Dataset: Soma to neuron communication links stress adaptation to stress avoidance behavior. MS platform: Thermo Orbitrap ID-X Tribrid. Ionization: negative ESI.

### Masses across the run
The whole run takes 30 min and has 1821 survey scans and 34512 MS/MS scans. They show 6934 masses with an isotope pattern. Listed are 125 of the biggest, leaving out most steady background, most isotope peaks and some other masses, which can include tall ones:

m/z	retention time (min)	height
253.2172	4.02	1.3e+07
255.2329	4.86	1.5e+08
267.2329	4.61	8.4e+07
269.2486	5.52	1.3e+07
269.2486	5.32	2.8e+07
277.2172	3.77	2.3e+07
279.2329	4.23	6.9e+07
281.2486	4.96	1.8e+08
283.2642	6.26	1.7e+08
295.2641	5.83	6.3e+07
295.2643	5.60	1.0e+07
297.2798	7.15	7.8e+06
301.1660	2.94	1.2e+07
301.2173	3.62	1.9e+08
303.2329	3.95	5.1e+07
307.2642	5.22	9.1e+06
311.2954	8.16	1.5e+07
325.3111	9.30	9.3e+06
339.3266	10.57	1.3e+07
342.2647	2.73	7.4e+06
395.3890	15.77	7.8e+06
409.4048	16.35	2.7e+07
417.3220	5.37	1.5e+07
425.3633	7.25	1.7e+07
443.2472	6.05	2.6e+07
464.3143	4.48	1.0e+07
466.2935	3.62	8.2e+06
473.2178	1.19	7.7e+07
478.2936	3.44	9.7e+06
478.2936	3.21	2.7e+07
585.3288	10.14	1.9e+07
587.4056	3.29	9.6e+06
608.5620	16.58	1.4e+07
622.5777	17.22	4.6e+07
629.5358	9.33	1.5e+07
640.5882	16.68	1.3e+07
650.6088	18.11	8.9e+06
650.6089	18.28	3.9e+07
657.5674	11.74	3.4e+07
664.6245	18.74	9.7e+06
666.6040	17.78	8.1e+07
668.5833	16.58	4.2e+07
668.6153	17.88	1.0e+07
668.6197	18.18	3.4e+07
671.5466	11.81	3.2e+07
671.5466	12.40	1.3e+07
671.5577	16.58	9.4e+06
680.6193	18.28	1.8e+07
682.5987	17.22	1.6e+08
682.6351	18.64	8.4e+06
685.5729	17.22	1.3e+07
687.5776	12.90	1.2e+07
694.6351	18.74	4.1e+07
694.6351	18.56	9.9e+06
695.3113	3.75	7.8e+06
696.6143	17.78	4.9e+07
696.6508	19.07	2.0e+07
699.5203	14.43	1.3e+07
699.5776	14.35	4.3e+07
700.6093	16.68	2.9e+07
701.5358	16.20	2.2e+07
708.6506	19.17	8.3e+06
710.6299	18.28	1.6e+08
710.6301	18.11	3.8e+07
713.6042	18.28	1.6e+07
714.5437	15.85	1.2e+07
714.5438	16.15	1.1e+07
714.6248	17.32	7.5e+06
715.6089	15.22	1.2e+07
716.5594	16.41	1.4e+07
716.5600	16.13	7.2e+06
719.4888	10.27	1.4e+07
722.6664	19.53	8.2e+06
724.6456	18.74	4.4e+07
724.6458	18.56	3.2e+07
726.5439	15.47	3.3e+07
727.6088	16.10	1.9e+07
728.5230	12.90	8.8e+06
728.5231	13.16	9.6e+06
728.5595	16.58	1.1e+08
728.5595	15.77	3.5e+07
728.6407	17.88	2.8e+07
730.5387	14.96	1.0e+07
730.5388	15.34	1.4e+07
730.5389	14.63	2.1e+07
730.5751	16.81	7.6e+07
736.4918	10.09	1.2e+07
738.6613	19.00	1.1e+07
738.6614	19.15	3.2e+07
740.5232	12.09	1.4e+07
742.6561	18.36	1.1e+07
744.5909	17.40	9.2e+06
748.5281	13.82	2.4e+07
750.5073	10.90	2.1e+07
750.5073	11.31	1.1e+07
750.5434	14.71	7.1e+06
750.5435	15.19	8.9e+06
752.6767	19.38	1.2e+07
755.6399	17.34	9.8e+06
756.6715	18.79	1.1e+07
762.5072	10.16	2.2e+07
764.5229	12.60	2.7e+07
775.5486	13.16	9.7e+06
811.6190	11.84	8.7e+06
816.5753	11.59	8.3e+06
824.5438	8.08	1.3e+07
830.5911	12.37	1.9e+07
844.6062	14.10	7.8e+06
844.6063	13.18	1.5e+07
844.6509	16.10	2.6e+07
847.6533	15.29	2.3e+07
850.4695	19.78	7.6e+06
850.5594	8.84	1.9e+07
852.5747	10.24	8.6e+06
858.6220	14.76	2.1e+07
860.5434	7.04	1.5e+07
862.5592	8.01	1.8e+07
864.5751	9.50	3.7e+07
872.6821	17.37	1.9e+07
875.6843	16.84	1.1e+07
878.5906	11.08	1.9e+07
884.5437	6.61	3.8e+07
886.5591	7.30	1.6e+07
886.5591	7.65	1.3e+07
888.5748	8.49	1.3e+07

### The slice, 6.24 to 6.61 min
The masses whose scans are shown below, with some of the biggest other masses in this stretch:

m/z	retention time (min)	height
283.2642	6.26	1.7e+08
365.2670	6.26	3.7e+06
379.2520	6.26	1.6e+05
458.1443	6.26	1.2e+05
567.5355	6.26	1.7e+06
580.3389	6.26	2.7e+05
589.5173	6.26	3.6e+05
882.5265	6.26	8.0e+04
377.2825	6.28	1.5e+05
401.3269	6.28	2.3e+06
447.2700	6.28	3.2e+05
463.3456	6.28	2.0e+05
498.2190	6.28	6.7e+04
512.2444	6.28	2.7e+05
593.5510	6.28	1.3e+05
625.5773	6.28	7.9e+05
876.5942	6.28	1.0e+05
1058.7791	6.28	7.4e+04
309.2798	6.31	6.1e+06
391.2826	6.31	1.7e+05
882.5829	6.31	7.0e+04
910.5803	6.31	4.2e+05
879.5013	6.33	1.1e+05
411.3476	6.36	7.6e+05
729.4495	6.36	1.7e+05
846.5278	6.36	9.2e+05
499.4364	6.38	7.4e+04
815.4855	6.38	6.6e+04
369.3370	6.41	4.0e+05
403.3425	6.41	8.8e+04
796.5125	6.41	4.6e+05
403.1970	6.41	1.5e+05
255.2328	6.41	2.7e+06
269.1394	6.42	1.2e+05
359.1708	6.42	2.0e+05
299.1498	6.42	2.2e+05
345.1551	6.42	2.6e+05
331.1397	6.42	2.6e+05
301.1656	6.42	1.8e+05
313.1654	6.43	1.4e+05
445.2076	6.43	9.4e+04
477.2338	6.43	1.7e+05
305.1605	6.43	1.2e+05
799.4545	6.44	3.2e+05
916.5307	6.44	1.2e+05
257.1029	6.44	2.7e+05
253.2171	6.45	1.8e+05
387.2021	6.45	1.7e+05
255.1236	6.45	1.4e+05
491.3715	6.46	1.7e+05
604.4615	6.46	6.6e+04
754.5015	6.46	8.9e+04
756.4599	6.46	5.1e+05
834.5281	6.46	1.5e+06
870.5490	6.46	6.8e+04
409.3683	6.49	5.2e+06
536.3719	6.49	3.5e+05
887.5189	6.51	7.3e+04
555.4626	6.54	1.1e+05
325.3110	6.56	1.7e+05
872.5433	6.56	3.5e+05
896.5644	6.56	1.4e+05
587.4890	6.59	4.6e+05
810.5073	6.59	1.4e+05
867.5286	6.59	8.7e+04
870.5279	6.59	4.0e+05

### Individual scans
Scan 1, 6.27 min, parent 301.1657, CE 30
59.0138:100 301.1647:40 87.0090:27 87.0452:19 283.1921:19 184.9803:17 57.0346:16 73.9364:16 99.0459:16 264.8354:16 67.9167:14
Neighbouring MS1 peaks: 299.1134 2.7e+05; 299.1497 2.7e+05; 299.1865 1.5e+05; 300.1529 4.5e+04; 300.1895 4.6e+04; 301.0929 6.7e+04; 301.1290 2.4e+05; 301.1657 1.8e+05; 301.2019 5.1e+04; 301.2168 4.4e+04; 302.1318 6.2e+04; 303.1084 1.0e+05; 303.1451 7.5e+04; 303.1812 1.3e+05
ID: The ion is C15H25O6-. Estimated probability 0.99.
Peaks:
- 57.0346 C3H5O-
- 59.0138 C2H3O2-
- 87.0090 C3H3O3-
- 87.0452 C4H7O2-
- 99.0459 C5H7O2-
- 301.1647 C15H25O6- (precursor)

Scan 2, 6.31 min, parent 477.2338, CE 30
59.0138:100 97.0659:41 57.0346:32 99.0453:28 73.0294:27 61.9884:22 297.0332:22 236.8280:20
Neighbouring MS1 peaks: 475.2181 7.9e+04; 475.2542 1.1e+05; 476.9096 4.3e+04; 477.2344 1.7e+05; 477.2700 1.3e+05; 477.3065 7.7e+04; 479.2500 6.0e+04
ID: The ion is C22H37O11-. A better scan would help confirm this. Estimated probability 0.94. The spectrum may be mixed.
Peaks:
- 57.0346 C3H5O-
- 59.0138 C2H3O2-
- 73.0294 C3H5O2-
- 97.0659 C6H9O-
- 99.0453 C5H7O2-

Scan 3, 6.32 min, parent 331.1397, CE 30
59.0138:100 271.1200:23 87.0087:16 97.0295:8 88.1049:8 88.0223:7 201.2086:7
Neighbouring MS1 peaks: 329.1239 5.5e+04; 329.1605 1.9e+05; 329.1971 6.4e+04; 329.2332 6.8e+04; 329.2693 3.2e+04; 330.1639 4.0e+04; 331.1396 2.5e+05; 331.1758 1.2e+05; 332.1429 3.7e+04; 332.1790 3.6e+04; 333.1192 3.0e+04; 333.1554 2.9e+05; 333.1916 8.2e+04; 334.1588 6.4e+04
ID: The ion is C15H23O8-. Estimated probability 0.99.
Peaks:
- 59.0138 C2H3O2-
- 87.0087 C3H3O3-
- 97.0295 C5H5O2-

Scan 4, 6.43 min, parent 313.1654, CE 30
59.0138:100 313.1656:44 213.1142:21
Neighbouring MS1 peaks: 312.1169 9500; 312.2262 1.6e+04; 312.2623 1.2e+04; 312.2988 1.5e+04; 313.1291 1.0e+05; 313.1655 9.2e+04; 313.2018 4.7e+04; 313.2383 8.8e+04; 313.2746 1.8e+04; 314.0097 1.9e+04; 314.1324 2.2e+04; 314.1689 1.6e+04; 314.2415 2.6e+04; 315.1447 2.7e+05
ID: Ion formula probably C16H25O6-. A better scan would help confirm this. Estimated probability 0.88. The spectrum may be mixed.
Peaks:
- 59.0138 C2H3O2-
- 213.1142 C11H17O4-
- 313.1656 C16H25O6- (precursor)

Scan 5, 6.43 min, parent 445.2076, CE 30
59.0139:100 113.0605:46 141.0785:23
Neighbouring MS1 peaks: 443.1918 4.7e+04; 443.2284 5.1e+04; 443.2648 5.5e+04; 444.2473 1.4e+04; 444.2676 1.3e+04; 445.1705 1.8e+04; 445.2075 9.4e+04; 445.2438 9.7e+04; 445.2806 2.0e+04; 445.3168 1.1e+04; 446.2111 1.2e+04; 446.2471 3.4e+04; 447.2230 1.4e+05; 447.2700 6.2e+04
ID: The ion is C21H33O10-. A better scan would help confirm this. Estimated probability 0.94. The spectrum may be mixed.
Peaks:
- 59.0139 C2H3O2-
- 113.0605 C6H9O2-

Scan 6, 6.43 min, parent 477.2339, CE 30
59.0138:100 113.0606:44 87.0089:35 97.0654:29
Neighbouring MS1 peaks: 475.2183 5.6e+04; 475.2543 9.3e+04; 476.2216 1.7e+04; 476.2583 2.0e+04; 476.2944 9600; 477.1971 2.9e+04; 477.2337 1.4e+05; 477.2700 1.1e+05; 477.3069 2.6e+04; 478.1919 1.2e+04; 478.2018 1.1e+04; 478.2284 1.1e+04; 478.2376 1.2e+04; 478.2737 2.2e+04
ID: Ion formula probably C22H37O11-. A better scan would help confirm this. Estimated probability 0.84. The spectrum may be mixed.
Peaks:
- 59.0138 C2H3O2-
- 87.0089 C3H3O3-
- 97.0654 C6H9O-
- 113.0606 C6H9O2-

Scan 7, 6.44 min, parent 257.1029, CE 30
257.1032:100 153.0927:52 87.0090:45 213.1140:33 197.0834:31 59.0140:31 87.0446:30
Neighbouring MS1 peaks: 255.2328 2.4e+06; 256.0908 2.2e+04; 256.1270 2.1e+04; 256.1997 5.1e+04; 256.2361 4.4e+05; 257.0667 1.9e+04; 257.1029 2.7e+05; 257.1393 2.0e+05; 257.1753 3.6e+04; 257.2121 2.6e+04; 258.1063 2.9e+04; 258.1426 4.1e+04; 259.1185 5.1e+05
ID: The ion is C12H17O6-. Estimated probability 0.99.
Peaks:
- 59.0140 C2H3O2-
- 87.0090 C3H3O3-
- 87.0446 C4H7O2-
- 153.0927 C9H13O2-
- 213.1140 C11H17O4- loss of CO2
- 257.1032 C12H17O6- (precursor)

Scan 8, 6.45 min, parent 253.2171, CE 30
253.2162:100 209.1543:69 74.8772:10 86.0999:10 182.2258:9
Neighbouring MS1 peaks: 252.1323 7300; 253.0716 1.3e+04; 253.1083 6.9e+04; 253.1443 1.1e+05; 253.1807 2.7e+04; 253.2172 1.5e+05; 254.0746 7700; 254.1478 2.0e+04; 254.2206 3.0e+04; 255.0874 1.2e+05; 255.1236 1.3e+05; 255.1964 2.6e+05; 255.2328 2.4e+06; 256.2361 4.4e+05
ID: Likely formula C16H30O2 ([M-H]-, ion C16H29O2-). Estimated probability 0.75. The spectrum may be mixed.
Peaks:
- 209.1543 C13H21O2- loss of C3H8
- 253.2162 C16H29O2- (precursor)

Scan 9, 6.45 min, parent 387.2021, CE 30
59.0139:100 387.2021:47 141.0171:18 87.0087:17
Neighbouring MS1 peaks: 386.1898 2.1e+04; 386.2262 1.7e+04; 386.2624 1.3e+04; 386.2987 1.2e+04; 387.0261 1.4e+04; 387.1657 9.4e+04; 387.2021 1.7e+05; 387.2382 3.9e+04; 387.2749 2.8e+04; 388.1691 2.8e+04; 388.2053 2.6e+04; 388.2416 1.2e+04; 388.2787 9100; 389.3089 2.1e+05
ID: Ion formula probably C19H31O8-. Estimated probability 0.57. The spectrum may be mixed.
Peaks:
- 59.0139 C2H3O2-
- 87.0087 C3H3O3-
- 387.2021 C19H31O8- (precursor)

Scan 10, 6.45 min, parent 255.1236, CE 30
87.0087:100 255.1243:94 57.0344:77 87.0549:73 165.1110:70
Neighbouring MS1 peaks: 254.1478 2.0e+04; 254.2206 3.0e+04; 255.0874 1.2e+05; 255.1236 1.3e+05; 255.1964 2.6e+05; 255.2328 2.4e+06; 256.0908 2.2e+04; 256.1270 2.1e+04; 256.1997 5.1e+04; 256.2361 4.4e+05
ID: Ion formula probably C13H19O5-. Estimated probability 0.74. The spectrum may be mixed.
Peaks:
- 57.0344 C3H5O-
- 87.0087 C3H3O3-
- 255.1243 C13H19O5- (precursor)

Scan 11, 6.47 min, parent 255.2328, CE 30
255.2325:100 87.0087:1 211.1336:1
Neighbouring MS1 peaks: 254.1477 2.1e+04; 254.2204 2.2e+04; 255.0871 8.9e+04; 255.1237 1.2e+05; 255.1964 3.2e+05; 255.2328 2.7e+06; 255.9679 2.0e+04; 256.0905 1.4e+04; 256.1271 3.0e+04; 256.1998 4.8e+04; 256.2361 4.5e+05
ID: The ion is C16H31O2-. A better scan would help confirm this.

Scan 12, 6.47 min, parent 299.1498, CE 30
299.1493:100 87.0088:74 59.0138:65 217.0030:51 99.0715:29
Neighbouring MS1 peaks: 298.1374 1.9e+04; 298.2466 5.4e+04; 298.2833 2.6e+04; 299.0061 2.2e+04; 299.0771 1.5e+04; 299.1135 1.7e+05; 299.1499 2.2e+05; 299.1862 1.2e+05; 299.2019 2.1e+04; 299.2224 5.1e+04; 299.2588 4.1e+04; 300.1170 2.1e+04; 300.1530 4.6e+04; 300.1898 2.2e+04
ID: The ion is C15H23O6-. A better scan would help confirm this. Estimated probability 0.96. The spectrum may be mixed.
Peaks:
- 59.0138 C2H3O2-
- 87.0088 C3H3O3-
- 299.1493 C15H23O6- (precursor)

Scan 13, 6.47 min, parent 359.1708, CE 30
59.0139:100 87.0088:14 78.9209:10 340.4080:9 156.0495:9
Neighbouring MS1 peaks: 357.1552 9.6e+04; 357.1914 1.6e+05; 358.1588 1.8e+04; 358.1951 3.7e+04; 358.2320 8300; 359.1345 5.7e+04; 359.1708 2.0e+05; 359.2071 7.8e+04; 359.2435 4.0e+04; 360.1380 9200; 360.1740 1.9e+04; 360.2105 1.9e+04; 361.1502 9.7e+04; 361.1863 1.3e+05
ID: Ion formula probably C17H27O8-. Estimated probability 0.85.
Peaks:
- 59.0139 C2H3O2-
- 87.0088 C3H3O3-

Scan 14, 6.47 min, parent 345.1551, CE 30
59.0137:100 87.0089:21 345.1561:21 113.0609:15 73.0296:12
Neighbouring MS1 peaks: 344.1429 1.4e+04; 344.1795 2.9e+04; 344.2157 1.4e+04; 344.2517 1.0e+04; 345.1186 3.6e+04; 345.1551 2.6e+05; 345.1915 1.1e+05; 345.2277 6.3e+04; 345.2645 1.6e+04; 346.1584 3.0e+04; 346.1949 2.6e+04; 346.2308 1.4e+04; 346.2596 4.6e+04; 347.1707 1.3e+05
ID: The ion is C16H25O8-. Estimated probability 0.97.
Peaks:
- 59.0137 C2H3O2-
- 73.0296 C3H5O2-
- 87.0089 C3H3O3-
- 113.0609 C6H9O2-
- 345.1561 C16H25O8- (precursor)

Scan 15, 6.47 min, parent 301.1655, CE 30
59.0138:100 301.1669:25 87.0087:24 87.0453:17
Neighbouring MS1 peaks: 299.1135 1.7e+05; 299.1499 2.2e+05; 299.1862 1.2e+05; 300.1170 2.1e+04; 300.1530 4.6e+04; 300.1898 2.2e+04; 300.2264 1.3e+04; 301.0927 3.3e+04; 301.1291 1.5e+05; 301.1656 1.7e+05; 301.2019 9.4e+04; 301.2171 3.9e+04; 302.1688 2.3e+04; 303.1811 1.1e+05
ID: The ion is C15H25O6-. Estimated probability 0.99.
Peaks:
- 59.0138 C2H3O2-
- 87.0087 C3H3O3-
- 87.0453 C4H7O2-
- 301.1669 C15H25O6- (precursor)

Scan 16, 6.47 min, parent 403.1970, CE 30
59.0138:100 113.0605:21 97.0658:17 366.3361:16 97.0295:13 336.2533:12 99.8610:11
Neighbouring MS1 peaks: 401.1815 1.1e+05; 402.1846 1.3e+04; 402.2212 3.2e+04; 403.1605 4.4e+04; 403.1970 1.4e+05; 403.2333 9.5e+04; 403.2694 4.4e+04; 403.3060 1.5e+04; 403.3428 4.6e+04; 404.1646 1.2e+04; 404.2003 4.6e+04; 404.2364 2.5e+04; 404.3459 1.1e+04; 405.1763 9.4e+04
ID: The ion is C19H31O9-. Estimated probability 0.99.
Peaks:
- 59.0138 C2H3O2-
- 97.0295 C5H5O2-
- 97.0658 C6H9O-
- 113.0605 C6H9O2-

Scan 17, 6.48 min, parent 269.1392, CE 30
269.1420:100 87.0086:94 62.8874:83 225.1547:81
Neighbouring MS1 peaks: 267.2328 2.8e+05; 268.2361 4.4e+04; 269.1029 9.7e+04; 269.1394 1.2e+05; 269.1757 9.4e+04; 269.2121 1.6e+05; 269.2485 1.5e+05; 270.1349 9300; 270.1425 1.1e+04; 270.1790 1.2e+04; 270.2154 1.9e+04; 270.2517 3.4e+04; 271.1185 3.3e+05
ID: Ion formula probably C14H21O5-. The spectrum may be mixed.

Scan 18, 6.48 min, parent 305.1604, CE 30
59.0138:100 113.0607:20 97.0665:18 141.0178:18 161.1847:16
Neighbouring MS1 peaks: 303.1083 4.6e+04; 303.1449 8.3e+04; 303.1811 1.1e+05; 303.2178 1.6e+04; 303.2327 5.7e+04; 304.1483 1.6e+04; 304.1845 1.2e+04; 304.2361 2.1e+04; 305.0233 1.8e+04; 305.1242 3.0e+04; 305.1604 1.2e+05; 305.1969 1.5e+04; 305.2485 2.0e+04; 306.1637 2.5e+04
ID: The ion is C14H25O7-. Estimated probability 0.91.
Peaks:
- 59.0138 C2H3O2-
- 97.0665 C6H9O-
- 113.0607 C6H9O2-

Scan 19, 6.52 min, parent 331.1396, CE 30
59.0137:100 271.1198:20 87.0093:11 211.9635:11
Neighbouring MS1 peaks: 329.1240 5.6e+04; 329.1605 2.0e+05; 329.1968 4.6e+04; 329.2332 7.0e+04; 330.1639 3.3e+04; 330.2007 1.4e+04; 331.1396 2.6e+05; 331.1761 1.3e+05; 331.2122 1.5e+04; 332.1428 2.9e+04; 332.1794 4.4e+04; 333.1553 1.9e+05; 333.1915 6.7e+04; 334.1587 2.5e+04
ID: The ion is C15H23O8-. Estimated probability 0.99.
Peaks:
- 59.0137 C2H3O2-
- 87.0093 C3H3O3-

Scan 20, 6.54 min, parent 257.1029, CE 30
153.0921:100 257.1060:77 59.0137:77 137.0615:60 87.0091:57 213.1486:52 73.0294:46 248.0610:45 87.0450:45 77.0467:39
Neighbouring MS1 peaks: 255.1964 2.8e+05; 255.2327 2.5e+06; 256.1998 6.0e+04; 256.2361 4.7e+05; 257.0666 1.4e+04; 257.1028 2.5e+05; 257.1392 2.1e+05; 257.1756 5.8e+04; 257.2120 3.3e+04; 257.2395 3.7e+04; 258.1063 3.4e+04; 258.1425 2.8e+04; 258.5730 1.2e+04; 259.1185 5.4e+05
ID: The ion is C12H17O6-. Estimated probability 0.92.
Peaks:
- 59.0137 C2H3O2-
- 73.0294 C3H5O2-
- 87.0091 C3H3O3-
- 87.0450 C4H7O2-
- 137.0615 C8H9O2-
- 153.0921 C9H13O2-
- 257.1060 C12H17O6- (precursor)

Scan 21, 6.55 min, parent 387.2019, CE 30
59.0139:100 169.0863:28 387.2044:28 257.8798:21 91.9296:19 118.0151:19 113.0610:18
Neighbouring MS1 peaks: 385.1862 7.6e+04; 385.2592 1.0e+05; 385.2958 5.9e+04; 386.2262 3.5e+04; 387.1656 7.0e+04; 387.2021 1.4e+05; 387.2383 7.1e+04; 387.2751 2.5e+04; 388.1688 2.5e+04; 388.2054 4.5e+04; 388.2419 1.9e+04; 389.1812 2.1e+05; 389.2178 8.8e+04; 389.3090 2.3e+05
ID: Ion formula probably C19H31O8-. Estimated probability 0.65. The spectrum may be mixed.
Peaks:
- 59.0139 C2H3O2-
- 113.0610 C6H9O2-
- 169.0863 C9H13O3-
- 387.2044 C19H31O8- (precursor)

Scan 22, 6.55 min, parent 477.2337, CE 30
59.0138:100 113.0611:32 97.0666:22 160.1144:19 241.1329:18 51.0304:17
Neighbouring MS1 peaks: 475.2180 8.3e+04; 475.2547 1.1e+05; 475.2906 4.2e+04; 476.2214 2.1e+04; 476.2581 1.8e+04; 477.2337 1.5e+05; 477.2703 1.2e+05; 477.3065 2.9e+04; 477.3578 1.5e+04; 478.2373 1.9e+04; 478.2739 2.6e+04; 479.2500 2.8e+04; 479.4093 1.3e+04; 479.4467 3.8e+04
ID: Ion formula probably C22H37O11-. Estimated probability 0.62. The spectrum may be mixed.
Peaks:
- 59.0138 C2H3O2-
- 97.0666 C6H9O-
- 113.0611 C6H9O2-

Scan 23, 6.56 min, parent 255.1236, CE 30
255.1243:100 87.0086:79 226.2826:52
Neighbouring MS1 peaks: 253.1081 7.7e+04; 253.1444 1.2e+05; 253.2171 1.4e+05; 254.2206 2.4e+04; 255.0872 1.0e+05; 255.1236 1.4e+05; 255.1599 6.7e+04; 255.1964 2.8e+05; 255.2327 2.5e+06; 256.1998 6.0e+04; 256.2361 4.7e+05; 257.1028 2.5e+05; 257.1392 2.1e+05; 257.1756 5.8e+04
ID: The ion is C13H19O5-. A better scan would help confirm this. Estimated probability 0.97. The spectrum may be mixed.
Peaks:
- 87.0086 C3H3O3-
- 255.1243 C13H19O5- (precursor)

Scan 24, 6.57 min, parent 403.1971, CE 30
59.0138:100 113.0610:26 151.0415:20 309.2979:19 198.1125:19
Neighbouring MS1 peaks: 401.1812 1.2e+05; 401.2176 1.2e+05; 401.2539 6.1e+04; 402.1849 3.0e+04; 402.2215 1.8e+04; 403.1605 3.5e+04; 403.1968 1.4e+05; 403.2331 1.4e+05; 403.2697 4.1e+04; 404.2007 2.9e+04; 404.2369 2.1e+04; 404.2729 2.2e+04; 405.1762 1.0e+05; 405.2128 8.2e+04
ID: Ion formula probably C19H31O9-. Estimated probability 0.73. The spectrum may be mixed.
Peaks:
- 59.0138 C2H3O2-
- 113.0610 C6H9O2-

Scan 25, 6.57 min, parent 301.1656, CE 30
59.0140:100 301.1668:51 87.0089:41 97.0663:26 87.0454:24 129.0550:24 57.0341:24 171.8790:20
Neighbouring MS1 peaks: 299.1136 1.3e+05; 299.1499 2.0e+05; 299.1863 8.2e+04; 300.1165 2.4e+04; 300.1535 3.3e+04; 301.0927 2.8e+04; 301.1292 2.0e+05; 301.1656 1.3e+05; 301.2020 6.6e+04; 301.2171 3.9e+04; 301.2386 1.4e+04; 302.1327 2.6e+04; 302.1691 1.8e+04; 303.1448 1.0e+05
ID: The ion is C15H25O6-. Estimated probability 0.99.
Peaks:
- 57.0341 C3H5O-
- 59.0140 C2H3O2-
- 87.0089 C3H3O3-
- 87.0454 C4H7O2-
- 97.0663 C6H9O-
- 129.0550 C6H9O3-
- 301.1668 C15H25O6- (precursor)

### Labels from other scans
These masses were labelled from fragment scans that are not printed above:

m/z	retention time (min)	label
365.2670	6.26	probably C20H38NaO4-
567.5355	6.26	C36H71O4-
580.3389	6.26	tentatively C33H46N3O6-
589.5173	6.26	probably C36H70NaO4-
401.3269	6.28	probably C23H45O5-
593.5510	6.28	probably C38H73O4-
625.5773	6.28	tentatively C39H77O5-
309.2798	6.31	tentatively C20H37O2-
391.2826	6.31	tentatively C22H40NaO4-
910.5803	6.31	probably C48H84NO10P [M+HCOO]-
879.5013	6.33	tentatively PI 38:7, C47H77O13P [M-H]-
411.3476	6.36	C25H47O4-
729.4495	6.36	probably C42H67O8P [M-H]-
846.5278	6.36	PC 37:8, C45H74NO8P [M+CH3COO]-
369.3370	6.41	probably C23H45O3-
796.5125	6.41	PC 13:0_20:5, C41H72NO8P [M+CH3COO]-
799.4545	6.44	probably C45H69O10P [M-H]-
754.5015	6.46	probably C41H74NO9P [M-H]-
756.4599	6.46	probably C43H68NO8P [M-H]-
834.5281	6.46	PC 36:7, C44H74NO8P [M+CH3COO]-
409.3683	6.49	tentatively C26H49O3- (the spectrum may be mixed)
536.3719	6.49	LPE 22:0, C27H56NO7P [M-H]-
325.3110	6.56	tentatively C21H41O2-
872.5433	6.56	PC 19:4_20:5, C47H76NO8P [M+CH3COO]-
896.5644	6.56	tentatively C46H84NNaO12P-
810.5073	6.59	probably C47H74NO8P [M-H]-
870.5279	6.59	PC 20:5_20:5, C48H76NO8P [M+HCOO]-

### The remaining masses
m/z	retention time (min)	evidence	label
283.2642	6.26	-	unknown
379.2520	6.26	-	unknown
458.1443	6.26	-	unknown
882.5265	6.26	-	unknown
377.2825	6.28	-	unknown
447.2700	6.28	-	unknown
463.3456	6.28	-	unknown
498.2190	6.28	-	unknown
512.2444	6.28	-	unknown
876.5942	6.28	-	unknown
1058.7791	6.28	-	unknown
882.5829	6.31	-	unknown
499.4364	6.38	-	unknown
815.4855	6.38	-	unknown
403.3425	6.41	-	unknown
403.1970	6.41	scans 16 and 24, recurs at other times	C19H31O9- (perhaps background, or a peak's tail)
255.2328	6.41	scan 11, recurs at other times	probably C16H31O2- (perhaps background, or a peak's tail)
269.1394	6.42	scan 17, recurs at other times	tentatively C14H21O5- (the spectrum may be mixed) (perhaps background, or a peak's tail)
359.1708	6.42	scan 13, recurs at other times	tentatively C17H27O8- (perhaps background, or a peak's tail)
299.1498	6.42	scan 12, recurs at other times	probably C15H23O6- (the spectrum may be mixed) (perhaps background, or a peak's tail)
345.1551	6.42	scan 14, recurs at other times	C16H25O8- (perhaps background, or a peak's tail)
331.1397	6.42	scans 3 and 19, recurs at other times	C15H23O8- (perhaps background, or a peak's tail)
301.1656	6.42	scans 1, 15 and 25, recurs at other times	C15H25O6- (perhaps background, or a peak's tail)
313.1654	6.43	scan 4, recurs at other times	tentatively C16H25O6- (the spectrum may be mixed) (perhaps background, or a peak's tail)
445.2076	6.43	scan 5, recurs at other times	probably C21H33O10- (the spectrum may be mixed) (perhaps background, or a peak's tail)
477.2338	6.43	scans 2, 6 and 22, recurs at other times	probably C22H37O11- (the spectrum may be mixed) (perhaps background, or a peak's tail)
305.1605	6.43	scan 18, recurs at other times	C14H25O7- (perhaps background, or a peak's tail)
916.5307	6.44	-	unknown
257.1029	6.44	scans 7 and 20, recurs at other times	C12H17O6- (perhaps background, or a peak's tail)
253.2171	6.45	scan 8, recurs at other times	probably C16H30O2 [M-H]- (the spectrum may be mixed) (perhaps background, or a peak's tail)
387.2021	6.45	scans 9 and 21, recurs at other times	tentatively C19H31O8- (the spectrum may be mixed) (perhaps background, or a peak's tail)
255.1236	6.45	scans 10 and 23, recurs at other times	tentatively C13H19O5- (the spectrum may be mixed) (perhaps background, or a peak's tail)
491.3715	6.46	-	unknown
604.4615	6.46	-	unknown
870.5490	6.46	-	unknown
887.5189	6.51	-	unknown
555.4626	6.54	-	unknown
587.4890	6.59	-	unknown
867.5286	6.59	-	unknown